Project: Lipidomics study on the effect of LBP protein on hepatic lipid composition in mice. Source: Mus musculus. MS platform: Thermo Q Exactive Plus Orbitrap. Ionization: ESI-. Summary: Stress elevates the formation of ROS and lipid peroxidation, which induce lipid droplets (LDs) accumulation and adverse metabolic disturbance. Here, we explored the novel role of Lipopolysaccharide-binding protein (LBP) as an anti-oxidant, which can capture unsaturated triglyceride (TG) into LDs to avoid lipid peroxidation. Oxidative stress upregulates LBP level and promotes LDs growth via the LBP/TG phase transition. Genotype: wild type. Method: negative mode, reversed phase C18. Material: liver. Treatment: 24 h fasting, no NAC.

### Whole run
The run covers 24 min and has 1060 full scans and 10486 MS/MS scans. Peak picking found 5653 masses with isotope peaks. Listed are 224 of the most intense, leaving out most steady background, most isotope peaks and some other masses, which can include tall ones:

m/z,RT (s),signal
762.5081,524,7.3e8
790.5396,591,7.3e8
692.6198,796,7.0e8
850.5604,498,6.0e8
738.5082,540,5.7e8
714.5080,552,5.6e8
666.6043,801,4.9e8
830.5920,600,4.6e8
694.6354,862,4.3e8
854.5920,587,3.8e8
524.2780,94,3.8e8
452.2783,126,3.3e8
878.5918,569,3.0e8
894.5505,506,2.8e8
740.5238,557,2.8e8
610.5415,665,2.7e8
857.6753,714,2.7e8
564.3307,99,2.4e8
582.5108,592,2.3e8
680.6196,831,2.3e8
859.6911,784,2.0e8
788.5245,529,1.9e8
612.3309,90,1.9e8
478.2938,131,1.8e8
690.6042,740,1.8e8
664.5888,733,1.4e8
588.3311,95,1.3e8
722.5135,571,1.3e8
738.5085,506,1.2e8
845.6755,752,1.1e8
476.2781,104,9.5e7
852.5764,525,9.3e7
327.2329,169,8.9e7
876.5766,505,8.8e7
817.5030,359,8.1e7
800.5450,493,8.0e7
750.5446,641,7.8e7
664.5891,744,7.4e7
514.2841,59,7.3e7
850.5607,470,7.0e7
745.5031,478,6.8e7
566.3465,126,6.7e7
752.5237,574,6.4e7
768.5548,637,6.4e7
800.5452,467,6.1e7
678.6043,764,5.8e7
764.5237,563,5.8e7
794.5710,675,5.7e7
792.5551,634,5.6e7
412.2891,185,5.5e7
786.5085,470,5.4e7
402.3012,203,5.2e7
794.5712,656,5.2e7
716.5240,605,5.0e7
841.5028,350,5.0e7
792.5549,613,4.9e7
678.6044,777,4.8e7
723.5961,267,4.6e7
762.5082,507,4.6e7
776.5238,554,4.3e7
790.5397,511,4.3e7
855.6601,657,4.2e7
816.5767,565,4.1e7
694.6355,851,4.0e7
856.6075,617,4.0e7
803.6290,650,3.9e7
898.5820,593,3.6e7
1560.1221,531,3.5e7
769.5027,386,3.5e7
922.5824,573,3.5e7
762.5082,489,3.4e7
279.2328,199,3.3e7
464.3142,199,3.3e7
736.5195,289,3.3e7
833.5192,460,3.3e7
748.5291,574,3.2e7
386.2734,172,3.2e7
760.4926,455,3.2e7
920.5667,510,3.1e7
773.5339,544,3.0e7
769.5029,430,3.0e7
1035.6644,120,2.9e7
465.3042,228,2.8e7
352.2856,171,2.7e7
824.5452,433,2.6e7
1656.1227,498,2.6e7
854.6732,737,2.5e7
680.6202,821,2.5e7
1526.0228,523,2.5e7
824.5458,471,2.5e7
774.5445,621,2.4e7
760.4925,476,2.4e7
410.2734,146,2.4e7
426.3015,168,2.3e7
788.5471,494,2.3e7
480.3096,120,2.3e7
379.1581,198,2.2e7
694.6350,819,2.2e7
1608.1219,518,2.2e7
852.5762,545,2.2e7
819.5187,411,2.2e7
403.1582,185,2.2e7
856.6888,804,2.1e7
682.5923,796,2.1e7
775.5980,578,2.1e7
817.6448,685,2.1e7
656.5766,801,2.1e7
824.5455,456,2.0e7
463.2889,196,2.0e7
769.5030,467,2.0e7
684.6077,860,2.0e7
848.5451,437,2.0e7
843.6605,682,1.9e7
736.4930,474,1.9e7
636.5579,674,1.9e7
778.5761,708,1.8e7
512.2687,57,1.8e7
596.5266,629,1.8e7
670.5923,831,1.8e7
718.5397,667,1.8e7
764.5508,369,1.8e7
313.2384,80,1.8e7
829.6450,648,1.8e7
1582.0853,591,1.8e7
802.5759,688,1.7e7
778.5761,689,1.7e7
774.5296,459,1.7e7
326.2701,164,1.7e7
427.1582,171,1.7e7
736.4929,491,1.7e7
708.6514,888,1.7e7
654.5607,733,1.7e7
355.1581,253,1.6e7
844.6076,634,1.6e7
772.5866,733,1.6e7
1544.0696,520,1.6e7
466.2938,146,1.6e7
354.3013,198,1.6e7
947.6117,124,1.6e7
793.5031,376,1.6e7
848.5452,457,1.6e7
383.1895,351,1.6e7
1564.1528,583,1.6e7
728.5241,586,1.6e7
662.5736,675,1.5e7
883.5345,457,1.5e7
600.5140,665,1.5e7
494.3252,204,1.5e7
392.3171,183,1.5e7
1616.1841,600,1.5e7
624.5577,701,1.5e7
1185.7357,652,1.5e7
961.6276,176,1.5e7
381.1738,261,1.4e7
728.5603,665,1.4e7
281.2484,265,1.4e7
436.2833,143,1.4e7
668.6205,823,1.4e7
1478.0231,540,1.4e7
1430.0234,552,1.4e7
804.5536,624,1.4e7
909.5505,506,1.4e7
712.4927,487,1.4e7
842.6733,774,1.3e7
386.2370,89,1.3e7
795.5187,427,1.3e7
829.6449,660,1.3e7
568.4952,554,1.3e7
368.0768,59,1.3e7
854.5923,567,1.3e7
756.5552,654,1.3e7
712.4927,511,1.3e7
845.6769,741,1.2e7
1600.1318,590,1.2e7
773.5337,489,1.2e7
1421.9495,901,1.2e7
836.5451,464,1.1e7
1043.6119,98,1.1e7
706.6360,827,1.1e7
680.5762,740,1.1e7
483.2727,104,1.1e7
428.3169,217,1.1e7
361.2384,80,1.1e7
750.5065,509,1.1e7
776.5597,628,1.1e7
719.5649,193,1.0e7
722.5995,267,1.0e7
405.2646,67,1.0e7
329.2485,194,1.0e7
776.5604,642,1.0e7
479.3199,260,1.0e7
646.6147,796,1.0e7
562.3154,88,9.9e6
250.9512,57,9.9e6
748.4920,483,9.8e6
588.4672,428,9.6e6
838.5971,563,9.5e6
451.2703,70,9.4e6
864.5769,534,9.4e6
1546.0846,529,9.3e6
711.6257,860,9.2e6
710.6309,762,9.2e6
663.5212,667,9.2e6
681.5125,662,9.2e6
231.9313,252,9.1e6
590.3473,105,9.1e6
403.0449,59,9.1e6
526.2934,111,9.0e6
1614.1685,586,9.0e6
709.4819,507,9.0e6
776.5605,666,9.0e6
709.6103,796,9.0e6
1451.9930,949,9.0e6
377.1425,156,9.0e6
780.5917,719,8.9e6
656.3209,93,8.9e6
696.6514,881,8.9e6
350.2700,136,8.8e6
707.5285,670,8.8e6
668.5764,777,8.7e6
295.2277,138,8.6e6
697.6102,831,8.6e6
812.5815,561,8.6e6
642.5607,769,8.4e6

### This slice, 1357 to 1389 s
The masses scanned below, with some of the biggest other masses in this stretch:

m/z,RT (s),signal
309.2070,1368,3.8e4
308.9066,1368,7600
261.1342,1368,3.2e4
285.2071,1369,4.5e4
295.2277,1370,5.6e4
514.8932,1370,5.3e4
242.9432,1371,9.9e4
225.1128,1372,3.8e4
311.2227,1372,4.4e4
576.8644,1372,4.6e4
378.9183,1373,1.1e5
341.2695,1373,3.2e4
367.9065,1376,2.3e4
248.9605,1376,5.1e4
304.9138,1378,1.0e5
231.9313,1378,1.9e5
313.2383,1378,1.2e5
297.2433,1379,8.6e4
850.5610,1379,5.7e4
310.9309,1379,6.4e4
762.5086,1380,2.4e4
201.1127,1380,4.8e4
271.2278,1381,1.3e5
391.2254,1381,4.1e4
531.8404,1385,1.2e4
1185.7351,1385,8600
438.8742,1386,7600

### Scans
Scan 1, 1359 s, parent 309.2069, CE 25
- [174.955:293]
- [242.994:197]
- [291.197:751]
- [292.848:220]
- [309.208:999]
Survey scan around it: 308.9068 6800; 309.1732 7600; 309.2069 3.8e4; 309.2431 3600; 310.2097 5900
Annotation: Tentative composition C18H29O4-. Confidence 0.79.
Peaks: 291.197 C18H27O3- (loss of H2O); 309.208 C18H29O4- precursor

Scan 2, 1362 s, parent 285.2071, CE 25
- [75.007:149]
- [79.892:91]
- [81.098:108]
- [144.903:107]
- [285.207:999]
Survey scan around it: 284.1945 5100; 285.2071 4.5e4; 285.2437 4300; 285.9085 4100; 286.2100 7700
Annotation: The ion is C16H29O4-.

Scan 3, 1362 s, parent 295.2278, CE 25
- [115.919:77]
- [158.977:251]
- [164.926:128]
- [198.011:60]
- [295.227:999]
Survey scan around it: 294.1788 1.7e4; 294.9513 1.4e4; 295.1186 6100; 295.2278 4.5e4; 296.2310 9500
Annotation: Tentative composition C18H31O3-.

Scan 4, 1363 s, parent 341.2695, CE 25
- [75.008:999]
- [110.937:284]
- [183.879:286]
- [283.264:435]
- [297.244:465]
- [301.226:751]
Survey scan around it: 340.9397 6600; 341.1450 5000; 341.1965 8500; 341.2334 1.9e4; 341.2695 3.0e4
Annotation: Tentative composition C20H37O4-. A better scan would help confirm this. The spectrum may be mixed.

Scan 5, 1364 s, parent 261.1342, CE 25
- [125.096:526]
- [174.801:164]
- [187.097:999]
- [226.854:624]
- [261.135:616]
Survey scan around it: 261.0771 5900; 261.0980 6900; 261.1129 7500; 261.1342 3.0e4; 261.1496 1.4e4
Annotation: Tentative composition C12H21O6-. The spectrum may be mixed.

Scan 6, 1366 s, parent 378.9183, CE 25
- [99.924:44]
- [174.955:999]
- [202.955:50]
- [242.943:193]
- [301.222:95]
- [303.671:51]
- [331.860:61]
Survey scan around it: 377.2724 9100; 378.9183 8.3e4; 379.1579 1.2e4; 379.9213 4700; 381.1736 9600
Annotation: Likely inorganic or metal-containing ion. A better scan would help confirm this. Confidence 0.78.

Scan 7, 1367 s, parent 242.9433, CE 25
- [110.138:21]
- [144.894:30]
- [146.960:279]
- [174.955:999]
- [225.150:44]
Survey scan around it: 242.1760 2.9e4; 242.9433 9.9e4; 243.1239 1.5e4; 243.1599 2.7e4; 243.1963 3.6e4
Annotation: Likely inorganic or metal-containing ion. A better scan would help confirm this. Confidence 0.78.

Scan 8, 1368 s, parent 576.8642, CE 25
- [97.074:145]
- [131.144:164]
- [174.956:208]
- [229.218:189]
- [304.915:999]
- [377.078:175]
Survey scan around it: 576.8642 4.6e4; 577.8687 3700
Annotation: Likely inorganic or metal-containing ion. A better scan would help confirm this. Confidence 0.78.

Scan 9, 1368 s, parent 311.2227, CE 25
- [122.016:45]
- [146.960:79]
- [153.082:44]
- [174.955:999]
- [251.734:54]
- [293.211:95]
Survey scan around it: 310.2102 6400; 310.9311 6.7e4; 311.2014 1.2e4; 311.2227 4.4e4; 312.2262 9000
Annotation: Tentative composition C18H31O4-. Some main peaks are unassigned, so the spectrum may be mixed. The spectrum may be mixed.

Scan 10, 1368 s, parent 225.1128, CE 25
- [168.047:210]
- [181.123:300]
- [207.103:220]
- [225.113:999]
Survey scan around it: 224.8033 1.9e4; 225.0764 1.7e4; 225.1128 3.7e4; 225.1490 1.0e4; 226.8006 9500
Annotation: Tentative composition C12H17O4-. Confidence 0.51. The spectrum may be mixed.
Peaks: 181.123 C11H17O2- (loss of CO2); 207.103 C12H15O3- (loss of H2O); 225.113 C12H17O4- precursor

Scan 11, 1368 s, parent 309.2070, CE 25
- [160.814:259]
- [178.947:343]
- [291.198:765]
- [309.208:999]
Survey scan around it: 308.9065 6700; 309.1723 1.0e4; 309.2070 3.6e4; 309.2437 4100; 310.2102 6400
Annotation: Tentative composition C18H29O4-. A better scan would help confirm this.

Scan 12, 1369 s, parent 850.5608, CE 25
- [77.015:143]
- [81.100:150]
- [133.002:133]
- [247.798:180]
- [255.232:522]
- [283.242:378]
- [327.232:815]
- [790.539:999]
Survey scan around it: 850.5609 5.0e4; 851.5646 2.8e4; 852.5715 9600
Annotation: phosphatidylcholine; PC 16:0_22:6; C46H80NO8P; [M+HCOO]-. Chain lengths come from the fragments; sn-positions and double-bond positions are open.
Peaks: 255.232 C16H31O2-; 283.242 C21H31-; 790.539 C45H77NO8P- (loss of C2H4O2)

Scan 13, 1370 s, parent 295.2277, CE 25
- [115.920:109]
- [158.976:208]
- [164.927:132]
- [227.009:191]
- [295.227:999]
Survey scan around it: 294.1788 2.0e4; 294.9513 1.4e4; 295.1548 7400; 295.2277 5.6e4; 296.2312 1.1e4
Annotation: Tentative composition C18H31O3-. Another ion of the same compound would help confirm this.

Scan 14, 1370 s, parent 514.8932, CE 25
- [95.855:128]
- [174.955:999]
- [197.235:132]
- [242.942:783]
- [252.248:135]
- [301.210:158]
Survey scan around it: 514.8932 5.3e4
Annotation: Likely inorganic or metal-containing ion. A better scan would help confirm this. Confidence 0.78.

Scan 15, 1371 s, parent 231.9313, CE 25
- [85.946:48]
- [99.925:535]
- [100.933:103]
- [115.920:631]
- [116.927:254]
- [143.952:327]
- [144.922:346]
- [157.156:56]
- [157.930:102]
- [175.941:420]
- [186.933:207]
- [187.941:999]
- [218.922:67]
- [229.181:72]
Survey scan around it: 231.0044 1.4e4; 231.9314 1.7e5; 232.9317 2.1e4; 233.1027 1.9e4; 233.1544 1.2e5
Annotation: Likely inorganic or metal-containing ion. Confidence 0.80.

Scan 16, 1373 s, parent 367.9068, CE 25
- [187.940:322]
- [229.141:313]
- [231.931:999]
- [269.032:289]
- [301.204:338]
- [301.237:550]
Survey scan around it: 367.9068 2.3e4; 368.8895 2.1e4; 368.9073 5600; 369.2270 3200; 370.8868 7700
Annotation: Likely inorganic or metal-containing ion. Confidence 0.80.

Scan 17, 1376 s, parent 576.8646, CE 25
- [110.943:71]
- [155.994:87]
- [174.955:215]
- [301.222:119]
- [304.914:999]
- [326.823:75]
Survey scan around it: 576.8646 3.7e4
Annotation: Likely inorganic or metal-containing ion. Confidence 0.80.

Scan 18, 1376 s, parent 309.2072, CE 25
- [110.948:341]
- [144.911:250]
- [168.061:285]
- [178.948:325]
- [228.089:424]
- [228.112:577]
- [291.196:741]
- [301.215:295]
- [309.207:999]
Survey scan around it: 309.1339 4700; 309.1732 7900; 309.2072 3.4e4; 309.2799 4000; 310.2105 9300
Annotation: Likely formula C18H30O4 ([M-H]-, ion C18H29O4-).

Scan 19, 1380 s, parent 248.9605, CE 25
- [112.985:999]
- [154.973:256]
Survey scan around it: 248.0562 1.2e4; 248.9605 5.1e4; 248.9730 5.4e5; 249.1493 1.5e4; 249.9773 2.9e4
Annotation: Likely inorganic or metal-containing ion. A better scan would help confirm this. Confidence 0.78. The spectrum may be mixed.

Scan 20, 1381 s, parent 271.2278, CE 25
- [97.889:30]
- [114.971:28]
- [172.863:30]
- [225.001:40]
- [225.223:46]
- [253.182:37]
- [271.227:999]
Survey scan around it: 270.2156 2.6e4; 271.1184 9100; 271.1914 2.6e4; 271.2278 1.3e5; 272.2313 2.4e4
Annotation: Tentative composition C16H31O3-.

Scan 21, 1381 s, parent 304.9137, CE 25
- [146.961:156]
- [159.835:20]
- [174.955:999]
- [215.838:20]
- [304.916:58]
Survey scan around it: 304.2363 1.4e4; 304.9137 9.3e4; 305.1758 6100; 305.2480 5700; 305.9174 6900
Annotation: Likely inorganic or metal-containing ion. Confidence 0.65.

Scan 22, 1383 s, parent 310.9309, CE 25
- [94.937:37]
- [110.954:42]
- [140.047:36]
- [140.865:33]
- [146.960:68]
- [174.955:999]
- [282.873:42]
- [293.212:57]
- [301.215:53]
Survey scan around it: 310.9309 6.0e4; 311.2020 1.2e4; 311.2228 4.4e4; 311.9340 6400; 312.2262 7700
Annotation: Likely inorganic or metal-containing ion. Confidence 0.80. The spectrum may be mixed.

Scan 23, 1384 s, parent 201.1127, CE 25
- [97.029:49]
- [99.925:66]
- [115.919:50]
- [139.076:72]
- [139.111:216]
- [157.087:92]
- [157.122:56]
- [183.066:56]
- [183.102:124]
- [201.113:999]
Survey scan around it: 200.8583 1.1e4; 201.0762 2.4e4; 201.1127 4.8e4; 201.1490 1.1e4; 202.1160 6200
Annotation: Tentative composition C10H17O4-. Confidence 0.69. The spectrum may be mixed.
Peaks: 97.029 C5H5O2-; 139.076 C8H11O2- (loss of C2H6O2); 157.087 C8H13O3- (loss of C2H4O); 157.122 C9H17O2- (loss of CO2); 183.102 C10H15O3- (loss of H2O); 201.113 C10H17O4- precursor

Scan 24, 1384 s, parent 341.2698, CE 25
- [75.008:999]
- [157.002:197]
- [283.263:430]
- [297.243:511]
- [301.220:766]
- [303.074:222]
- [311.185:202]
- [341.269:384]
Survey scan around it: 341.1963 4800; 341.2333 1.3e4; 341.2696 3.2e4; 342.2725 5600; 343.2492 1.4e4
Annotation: Tentative composition C20H37O4-. A better scan would help confirm this.

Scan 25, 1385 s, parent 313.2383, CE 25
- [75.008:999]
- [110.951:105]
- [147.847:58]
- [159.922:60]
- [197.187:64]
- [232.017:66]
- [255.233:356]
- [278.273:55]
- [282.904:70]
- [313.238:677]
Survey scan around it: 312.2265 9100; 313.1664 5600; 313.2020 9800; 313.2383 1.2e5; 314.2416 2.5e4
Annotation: Tentative composition C18H33O4-.

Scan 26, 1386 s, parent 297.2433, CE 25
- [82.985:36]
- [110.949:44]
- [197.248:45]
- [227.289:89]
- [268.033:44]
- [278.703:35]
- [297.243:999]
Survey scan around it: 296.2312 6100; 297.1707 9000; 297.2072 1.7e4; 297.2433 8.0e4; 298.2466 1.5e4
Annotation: Tentative composition C18H33O3-. A better scan would help confirm this.

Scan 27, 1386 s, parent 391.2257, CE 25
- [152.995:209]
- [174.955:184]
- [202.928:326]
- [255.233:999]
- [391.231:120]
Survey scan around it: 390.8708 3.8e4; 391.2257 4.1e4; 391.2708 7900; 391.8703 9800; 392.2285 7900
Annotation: Tentative composition C19H36O6P-. May be an in-source fragment. Confidence 0.60. The spectrum may be mixed.
Peaks: 152.995 C3H6O5P-; 255.233 C16H31O2-

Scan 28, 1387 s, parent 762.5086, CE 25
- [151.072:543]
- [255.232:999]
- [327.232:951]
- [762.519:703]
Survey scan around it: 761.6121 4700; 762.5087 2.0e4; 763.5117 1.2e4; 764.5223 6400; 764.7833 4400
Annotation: Probably PE 38:6, C43H74NO8P, as [M-H]-. Confidence 0.81.
Peaks: 255.232 C16H31O2-; 327.232 C22H31O2-

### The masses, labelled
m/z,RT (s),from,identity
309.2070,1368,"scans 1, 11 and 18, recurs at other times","probably C18H30O4 [M-H]- (perhaps background, or a peak's tail)"
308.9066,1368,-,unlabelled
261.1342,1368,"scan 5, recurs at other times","tentatively C12H21O6- (the spectrum may be mixed) (perhaps background, or a peak's tail)"
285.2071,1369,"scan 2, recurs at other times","probably C16H29O4- (perhaps background, or a peak's tail)"
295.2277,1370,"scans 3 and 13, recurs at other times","tentatively C18H31O3- (perhaps background, or a peak's tail)"
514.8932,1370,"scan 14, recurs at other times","probably an inorganic or metal-containing ion (perhaps background, or a peak's tail)"
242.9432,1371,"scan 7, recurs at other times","probably an inorganic or metal-containing ion (perhaps background, or a peak's tail)"
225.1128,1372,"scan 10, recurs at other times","tentatively C12H17O4- (the spectrum may be mixed) (perhaps background, or a peak's tail)"
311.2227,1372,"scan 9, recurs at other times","tentatively C18H31O4- (the spectrum may be mixed) (perhaps background, or a peak's tail)"
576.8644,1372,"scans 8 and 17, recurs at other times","probably an inorganic or metal-containing ion (perhaps background, or a peak's tail)"
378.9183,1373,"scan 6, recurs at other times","probably an inorganic or metal-containing ion (perhaps background, or a peak's tail)"
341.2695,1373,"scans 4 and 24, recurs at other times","tentatively C20H37O4- (the spectrum may be mixed) (perhaps background, or a peak's tail)"
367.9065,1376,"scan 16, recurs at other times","probably an inorganic or metal-containing ion (perhaps background, or a peak's tail)"
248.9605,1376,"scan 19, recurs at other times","probably an inorganic or metal-containing ion (perhaps background, or a peak's tail)"
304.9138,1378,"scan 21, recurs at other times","probably an inorganic or metal-containing ion (perhaps background, or a peak's tail)"
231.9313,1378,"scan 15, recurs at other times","probably an inorganic or metal-containing ion (perhaps background, or a peak's tail)"
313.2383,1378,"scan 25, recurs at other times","tentatively C18H33O4- (perhaps background, or a peak's tail)"
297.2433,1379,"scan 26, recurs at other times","tentatively C18H33O3- (perhaps background, or a peak's tail)"
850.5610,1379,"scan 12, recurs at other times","PC 16:0_22:6, C46H80NO8P [M+HCOO]- (perhaps background, or a peak's tail)"
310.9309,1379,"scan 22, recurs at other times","probably an inorganic or metal-containing ion (perhaps background, or a peak's tail)"
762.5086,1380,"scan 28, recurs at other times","likely PE 38:6, C43H74NO8P [M-H]- (perhaps background, or a peak's tail)"
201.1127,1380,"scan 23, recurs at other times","tentatively C10H17O4- (the spectrum may be mixed) (perhaps background, or a peak's tail)"
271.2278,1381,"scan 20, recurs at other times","tentatively C16H31O3- (perhaps background, or a peak's tail)"
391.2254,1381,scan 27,tentatively C19H36O6P- (the spectrum may be mixed)
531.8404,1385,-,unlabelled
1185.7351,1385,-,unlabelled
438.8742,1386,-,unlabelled